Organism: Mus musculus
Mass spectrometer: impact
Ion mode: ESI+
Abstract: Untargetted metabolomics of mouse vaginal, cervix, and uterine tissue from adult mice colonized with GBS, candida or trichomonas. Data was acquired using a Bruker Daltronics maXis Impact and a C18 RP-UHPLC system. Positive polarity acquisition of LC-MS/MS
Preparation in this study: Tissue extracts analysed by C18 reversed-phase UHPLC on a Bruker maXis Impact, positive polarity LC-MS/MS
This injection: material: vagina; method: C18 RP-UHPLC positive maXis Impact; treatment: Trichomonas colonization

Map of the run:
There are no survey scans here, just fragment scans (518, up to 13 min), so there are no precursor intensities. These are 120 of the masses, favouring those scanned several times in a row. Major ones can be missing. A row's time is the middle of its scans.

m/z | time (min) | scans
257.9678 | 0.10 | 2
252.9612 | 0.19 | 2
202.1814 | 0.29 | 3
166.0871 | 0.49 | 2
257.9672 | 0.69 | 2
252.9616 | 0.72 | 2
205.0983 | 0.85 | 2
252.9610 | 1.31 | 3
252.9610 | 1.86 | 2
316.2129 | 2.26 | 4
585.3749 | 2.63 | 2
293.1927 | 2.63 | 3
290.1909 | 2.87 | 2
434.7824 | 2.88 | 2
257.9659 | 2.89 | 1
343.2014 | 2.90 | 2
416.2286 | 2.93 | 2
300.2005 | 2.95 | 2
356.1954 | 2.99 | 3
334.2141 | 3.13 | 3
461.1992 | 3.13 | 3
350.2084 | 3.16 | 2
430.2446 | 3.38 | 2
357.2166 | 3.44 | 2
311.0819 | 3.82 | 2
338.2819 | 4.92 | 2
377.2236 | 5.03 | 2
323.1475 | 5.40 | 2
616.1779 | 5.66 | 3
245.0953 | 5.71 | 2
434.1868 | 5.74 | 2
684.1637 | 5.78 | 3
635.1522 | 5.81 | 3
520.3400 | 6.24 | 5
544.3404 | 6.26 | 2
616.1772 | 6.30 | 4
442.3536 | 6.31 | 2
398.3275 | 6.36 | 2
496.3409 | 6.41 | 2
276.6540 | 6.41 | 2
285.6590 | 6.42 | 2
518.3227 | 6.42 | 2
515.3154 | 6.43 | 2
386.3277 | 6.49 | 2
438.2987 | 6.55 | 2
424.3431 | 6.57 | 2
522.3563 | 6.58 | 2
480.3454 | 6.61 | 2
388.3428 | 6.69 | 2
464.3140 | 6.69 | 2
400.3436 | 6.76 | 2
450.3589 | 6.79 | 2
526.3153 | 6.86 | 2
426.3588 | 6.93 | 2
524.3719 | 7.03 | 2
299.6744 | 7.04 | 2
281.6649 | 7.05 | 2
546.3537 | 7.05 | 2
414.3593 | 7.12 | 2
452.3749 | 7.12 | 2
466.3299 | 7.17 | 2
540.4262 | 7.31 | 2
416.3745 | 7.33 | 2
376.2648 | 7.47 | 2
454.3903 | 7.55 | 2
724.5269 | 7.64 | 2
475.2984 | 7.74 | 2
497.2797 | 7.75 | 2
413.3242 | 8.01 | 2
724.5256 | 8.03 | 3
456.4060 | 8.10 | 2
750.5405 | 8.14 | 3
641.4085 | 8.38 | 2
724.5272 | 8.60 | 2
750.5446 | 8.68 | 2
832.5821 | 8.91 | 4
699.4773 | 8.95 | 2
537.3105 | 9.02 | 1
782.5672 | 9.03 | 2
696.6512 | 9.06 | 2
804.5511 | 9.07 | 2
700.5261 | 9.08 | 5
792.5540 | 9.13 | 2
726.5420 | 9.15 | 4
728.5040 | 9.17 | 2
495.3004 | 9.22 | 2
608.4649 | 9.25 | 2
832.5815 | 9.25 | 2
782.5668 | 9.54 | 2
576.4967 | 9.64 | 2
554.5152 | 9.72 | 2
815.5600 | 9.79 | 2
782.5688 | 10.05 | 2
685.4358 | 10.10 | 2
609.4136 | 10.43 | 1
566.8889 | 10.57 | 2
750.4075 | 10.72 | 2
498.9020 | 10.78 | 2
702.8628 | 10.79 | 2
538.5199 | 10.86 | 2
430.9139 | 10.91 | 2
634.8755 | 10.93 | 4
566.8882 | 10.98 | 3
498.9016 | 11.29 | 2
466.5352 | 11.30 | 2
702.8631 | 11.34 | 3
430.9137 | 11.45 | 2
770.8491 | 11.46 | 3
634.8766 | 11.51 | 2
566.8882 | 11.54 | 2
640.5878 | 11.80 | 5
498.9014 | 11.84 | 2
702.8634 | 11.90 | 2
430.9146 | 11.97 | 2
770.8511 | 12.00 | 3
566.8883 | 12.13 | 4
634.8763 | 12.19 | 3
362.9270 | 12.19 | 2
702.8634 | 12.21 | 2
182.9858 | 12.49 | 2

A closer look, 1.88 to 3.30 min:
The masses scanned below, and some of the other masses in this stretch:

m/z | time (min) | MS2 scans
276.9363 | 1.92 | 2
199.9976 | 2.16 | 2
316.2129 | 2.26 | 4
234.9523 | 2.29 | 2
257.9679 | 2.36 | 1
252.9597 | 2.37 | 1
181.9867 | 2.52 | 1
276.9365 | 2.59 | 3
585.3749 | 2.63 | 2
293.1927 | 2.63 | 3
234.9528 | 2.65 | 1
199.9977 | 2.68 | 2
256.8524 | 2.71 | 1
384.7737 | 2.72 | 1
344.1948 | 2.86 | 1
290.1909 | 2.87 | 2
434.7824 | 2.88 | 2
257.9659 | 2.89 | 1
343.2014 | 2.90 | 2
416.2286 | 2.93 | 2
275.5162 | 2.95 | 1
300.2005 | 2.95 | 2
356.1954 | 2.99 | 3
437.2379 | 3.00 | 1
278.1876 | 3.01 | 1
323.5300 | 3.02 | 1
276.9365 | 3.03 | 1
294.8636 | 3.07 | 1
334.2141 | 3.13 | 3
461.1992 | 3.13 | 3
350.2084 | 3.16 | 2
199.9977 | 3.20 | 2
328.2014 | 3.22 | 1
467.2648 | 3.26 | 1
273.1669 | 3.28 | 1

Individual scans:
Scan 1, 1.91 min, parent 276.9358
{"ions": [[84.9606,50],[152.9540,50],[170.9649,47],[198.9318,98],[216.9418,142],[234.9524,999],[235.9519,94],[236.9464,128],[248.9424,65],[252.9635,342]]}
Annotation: Likely inorganic or metal-containing ion.

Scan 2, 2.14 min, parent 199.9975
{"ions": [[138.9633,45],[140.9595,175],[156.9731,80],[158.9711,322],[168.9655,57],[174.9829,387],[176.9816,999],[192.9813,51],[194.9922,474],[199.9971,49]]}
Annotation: Likely inorganic or metal-containing ion.

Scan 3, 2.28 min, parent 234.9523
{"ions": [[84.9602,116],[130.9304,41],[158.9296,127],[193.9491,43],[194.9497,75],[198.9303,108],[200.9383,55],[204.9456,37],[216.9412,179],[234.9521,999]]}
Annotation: Likely inorganic or metal-containing ion.

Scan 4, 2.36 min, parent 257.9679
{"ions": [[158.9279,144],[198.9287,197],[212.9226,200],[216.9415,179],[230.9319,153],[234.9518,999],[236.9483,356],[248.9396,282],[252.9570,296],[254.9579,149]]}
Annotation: Likely inorganic or metal-containing ion.

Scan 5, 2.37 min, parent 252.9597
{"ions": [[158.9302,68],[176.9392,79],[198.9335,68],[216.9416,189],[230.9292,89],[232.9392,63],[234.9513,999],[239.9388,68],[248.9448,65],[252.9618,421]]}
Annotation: Likely inorganic or metal-containing ion.

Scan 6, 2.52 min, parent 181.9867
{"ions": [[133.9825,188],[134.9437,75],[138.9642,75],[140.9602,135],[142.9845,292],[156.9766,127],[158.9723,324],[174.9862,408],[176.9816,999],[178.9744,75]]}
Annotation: Likely inorganic or metal-containing ion.

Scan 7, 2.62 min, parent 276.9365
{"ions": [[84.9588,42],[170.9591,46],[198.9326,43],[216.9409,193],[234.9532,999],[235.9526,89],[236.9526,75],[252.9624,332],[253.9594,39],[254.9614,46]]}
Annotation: Likely inorganic or metal-containing ion.

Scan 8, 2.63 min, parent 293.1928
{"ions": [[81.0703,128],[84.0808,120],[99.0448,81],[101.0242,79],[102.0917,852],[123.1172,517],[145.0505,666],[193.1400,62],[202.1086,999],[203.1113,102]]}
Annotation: Fragments with one fitting formula: 123.1172 C9H15+, 84.0808 C5H10N+, 81.0703 C6H9+.

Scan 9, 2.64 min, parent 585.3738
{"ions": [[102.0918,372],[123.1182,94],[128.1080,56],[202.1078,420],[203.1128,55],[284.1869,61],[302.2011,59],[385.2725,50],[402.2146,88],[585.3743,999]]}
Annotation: Ion C30H53N2O9+, likely [M+H]+ of C30H52N2O9; structure open.
Fragment ions: 102.0918 C5H12NO+; 128.1080 C7H14NO+; 202.1078 C9H16NO4+; 284.1869 C15H26NO4+; 302.2011 C18H26N2O2+•; 385.2725 C20H37N2O5+; 402.2146 C19H32NO8+; 585.3743 C30H53N2O9+ (precursor)

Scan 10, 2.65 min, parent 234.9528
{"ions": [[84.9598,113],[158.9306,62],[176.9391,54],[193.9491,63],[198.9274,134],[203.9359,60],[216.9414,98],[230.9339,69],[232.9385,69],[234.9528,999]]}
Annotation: Likely inorganic or metal-containing ion. This scan alone may not settle the call.

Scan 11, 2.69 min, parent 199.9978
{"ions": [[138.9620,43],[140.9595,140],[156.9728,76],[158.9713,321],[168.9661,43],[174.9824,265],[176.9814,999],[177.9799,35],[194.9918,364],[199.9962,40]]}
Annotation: Likely inorganic or metal-containing ion.

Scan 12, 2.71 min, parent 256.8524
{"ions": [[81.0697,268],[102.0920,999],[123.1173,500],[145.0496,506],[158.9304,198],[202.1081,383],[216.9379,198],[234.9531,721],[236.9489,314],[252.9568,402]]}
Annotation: No confident match or formula.

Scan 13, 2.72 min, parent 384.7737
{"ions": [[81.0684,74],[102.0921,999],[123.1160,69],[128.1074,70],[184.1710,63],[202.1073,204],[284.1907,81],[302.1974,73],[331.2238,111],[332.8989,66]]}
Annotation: Fragments with one fitting formula: 128.1074 C7H14NO+, 102.0921 C5H12NO+.

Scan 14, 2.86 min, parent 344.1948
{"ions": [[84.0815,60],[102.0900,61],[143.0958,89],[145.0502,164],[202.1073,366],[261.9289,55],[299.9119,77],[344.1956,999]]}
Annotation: Ion formula probably C17H27N3NaO3+. Another ion of the same compound would help confirm this.

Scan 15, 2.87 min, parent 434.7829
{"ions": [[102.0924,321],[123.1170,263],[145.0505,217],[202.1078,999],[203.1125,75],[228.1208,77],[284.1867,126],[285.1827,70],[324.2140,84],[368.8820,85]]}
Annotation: Fragments with one fitting formula: 123.1170 C9H15+.

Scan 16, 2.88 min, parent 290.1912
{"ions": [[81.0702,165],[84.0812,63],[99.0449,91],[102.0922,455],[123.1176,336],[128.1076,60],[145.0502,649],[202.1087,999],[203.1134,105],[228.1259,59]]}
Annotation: Fragments with one fitting formula: 128.1076 C7H14NO+, 123.1176 C9H15+, 102.0922 C5H12NO+, 99.0449 C5H7O2+, 84.0812 C5H10N+, 81.0702 C6H9+.

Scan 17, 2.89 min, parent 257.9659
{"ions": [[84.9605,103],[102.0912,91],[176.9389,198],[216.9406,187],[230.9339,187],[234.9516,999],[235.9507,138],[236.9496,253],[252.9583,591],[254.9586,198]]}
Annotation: Likely inorganic or metal-containing ion.

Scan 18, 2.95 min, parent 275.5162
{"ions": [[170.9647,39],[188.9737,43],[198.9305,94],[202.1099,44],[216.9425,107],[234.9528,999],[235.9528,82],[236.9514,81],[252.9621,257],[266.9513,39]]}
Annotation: Likely inorganic or metal-containing ion.

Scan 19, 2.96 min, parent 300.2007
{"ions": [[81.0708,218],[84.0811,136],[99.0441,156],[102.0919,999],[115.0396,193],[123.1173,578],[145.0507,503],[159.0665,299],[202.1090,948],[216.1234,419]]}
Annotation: Likely magnesium adduct ion: MgC12H31NO4Na+.

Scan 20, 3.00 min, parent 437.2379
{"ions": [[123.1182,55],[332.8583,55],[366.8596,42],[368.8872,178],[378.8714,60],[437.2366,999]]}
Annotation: Ion formula probably C18H38NaO10+. Another ion of the same compound would help confirm this.

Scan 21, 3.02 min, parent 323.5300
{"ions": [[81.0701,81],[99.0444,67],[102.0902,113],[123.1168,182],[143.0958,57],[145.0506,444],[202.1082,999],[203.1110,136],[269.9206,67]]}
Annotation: Fragments with one fitting formula: 123.1168 C9H15+, 99.0444 C5H7O2+, 81.0701 C6H9+.

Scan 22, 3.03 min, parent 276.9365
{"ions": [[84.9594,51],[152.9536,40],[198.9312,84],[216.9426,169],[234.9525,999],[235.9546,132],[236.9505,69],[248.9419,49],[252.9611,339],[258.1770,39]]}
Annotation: Likely inorganic or metal-containing ion.

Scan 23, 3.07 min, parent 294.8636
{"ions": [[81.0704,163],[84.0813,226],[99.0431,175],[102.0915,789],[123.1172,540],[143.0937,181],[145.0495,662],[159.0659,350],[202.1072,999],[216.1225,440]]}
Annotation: Fragments with one fitting formula: 84.0813 C5H10N+, 81.0704 C6H9+. Possible markers: 84.0813 (lysine or pipecolate immonium).

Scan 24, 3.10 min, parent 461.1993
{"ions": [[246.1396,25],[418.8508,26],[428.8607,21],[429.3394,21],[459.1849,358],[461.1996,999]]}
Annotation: Formula candidates: C19H34NaO11+, score 0.26.

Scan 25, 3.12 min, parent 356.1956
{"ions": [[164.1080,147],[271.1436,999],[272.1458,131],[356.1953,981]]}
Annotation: Ion C18H27N3NaO3+, likely [M+Na]+ of C18H27N3O3; structure open. Another ion of the same compound would help confirm this.
Fragment ions: 164.1080 C10H14NO+; 271.1436 C14H20N2NaO2+; 356.1953 C18H27N3NaO3+ (precursor)

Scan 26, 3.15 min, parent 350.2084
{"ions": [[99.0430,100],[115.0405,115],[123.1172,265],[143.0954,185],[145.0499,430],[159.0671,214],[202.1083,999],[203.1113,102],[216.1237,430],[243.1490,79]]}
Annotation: Ion C18H28N3O4+, likely [M+H]+ of C18H27N3O4; structure open. This scan alone may not settle the call.
Fragment ions: 123.1172 C9H15+; 145.0499 C6H9O4+; 202.1083 C9H16NO4+; 216.1237 C10H18NO4+; 243.1490 C15H19N2O+
Possible structures for C18H27N3O4 [M+H]+ (probability): Leu-Ala-Phe, CC(C)CC(N)C(=O)NC(C)C(=O)NC(Cc1ccccc1)C(=O)O: 0.06; Phe-Ala-Ile, CCC(C)C(NC(=O)C(C)NC(=O)C(N)Cc1ccccc1)C(=O)O: 0.06; Phe-Ile-Ala, CCC(C)C(NC(=O)C(N)Cc1ccccc1)C(=O)NC(C)C(=O)O: 0.04; Ala-Phe-Leu, CC(C)CC(NC(=O)C(Cc1ccccc1)NC(=O)C(C)N)C(=O)O: 0.04; Phe-Leu-Ala, CC(C)CC(NC(=O)C(N)Cc1ccccc1)C(=O)NC(C)C(=O)O: 0.04; none of these: 0.76

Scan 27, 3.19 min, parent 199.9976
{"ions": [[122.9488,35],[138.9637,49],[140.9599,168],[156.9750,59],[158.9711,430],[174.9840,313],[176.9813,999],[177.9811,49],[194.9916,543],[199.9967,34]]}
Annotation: Likely inorganic or metal-containing ion.

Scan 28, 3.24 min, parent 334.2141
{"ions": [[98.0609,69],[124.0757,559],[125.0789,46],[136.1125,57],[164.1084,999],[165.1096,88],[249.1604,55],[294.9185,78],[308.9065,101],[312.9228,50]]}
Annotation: Ion C18H28N3O3+, likely [M+H]+ of C18H27N3O3; structure open. This scan alone may not settle the call.
Fragment ions: 98.0609 C5H8NO+; 124.0757 C7H10NO+; 136.1125 C9H14N+; 164.1084 C10H14NO+; 249.1604 C14H21N2O2+

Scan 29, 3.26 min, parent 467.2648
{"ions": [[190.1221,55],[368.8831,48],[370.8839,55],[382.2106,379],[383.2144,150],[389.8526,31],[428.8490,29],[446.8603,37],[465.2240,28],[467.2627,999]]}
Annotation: Ion formula probably C24H36N4NaO4+.
Fragment ions: 190.1221 C10H14N4+•; 382.2106 C20H29N3NaO3+; 467.2627 C24H36N4NaO4+ (precursor)
Possible structures for C24H36N4O4 [M+Na]+ (probability): CCCNC(=O)N(C)CC1Oc2ncc(C3=CCCC3)cc2C(=O)N(C(C)CO)CC1C: 0.10; CC(C)NC(=O)N1CCC(CC(=O)O)C(CCN2CC3CC(C2)c2cccc(=O)n2C3)C1: 0.04; CC(C)NC(=O)N(C)CC1Oc2ccc(NC(=O)C3CC3)cc2C(=O)N(C(C)C)CC1C (in silico): 0.03; none of these: 0.83

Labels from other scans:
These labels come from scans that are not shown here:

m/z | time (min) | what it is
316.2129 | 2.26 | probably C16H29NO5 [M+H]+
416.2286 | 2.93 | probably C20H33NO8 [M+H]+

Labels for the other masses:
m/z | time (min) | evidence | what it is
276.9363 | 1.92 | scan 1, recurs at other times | probably an inorganic or metal-containing ion (perhaps background, or a peak's tail)
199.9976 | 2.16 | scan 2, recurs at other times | probably an inorganic or metal-containing ion (perhaps background, or a peak's tail)
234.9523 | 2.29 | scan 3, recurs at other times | probably an inorganic or metal-containing ion (perhaps background, or a peak's tail)
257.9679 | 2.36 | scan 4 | probably an inorganic or metal-containing ion
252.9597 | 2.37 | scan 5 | probably an inorganic or metal-containing ion
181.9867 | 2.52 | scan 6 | probably an inorganic or metal-containing ion
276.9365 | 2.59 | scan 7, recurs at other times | probably an inorganic or metal-containing ion (perhaps background, or a peak's tail)
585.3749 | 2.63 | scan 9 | probably C30H52N2O9 [M+H]+
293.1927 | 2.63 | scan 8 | unlabelled
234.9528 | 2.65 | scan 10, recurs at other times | probably an inorganic or metal-containing ion (perhaps background, or a peak's tail)
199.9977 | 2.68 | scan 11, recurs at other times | probably an inorganic or metal-containing ion (perhaps background, or a peak's tail)
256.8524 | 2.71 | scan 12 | unlabelled
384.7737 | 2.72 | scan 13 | unlabelled
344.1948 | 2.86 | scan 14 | tentatively C17H27N3NaO3+
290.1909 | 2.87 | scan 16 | unlabelled
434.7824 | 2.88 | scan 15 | unlabelled
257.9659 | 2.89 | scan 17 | probably an inorganic or metal-containing ion
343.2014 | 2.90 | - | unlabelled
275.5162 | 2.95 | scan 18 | probably an inorganic or metal-containing ion
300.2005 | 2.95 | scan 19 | probably a magnesium adduct ion
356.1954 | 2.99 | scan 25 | probably C18H27N3O3 [M+Na]+
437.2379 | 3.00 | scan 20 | tentatively C18H38NaO10+
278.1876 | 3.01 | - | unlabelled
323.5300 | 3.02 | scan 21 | unlabelled
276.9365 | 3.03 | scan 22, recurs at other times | probably an inorganic or metal-containing ion (perhaps background, or a peak's tail)
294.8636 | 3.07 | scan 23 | unlabelled
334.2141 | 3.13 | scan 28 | probably C18H27N3O3 [M+H]+
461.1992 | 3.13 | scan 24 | unlabelled
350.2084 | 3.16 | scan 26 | probably C18H27N3O4 [M+H]+
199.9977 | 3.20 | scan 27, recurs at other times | probably an inorganic or metal-containing ion (perhaps background, or a peak's tail)
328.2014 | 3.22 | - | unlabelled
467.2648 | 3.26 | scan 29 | tentatively C24H36N4NaO4+
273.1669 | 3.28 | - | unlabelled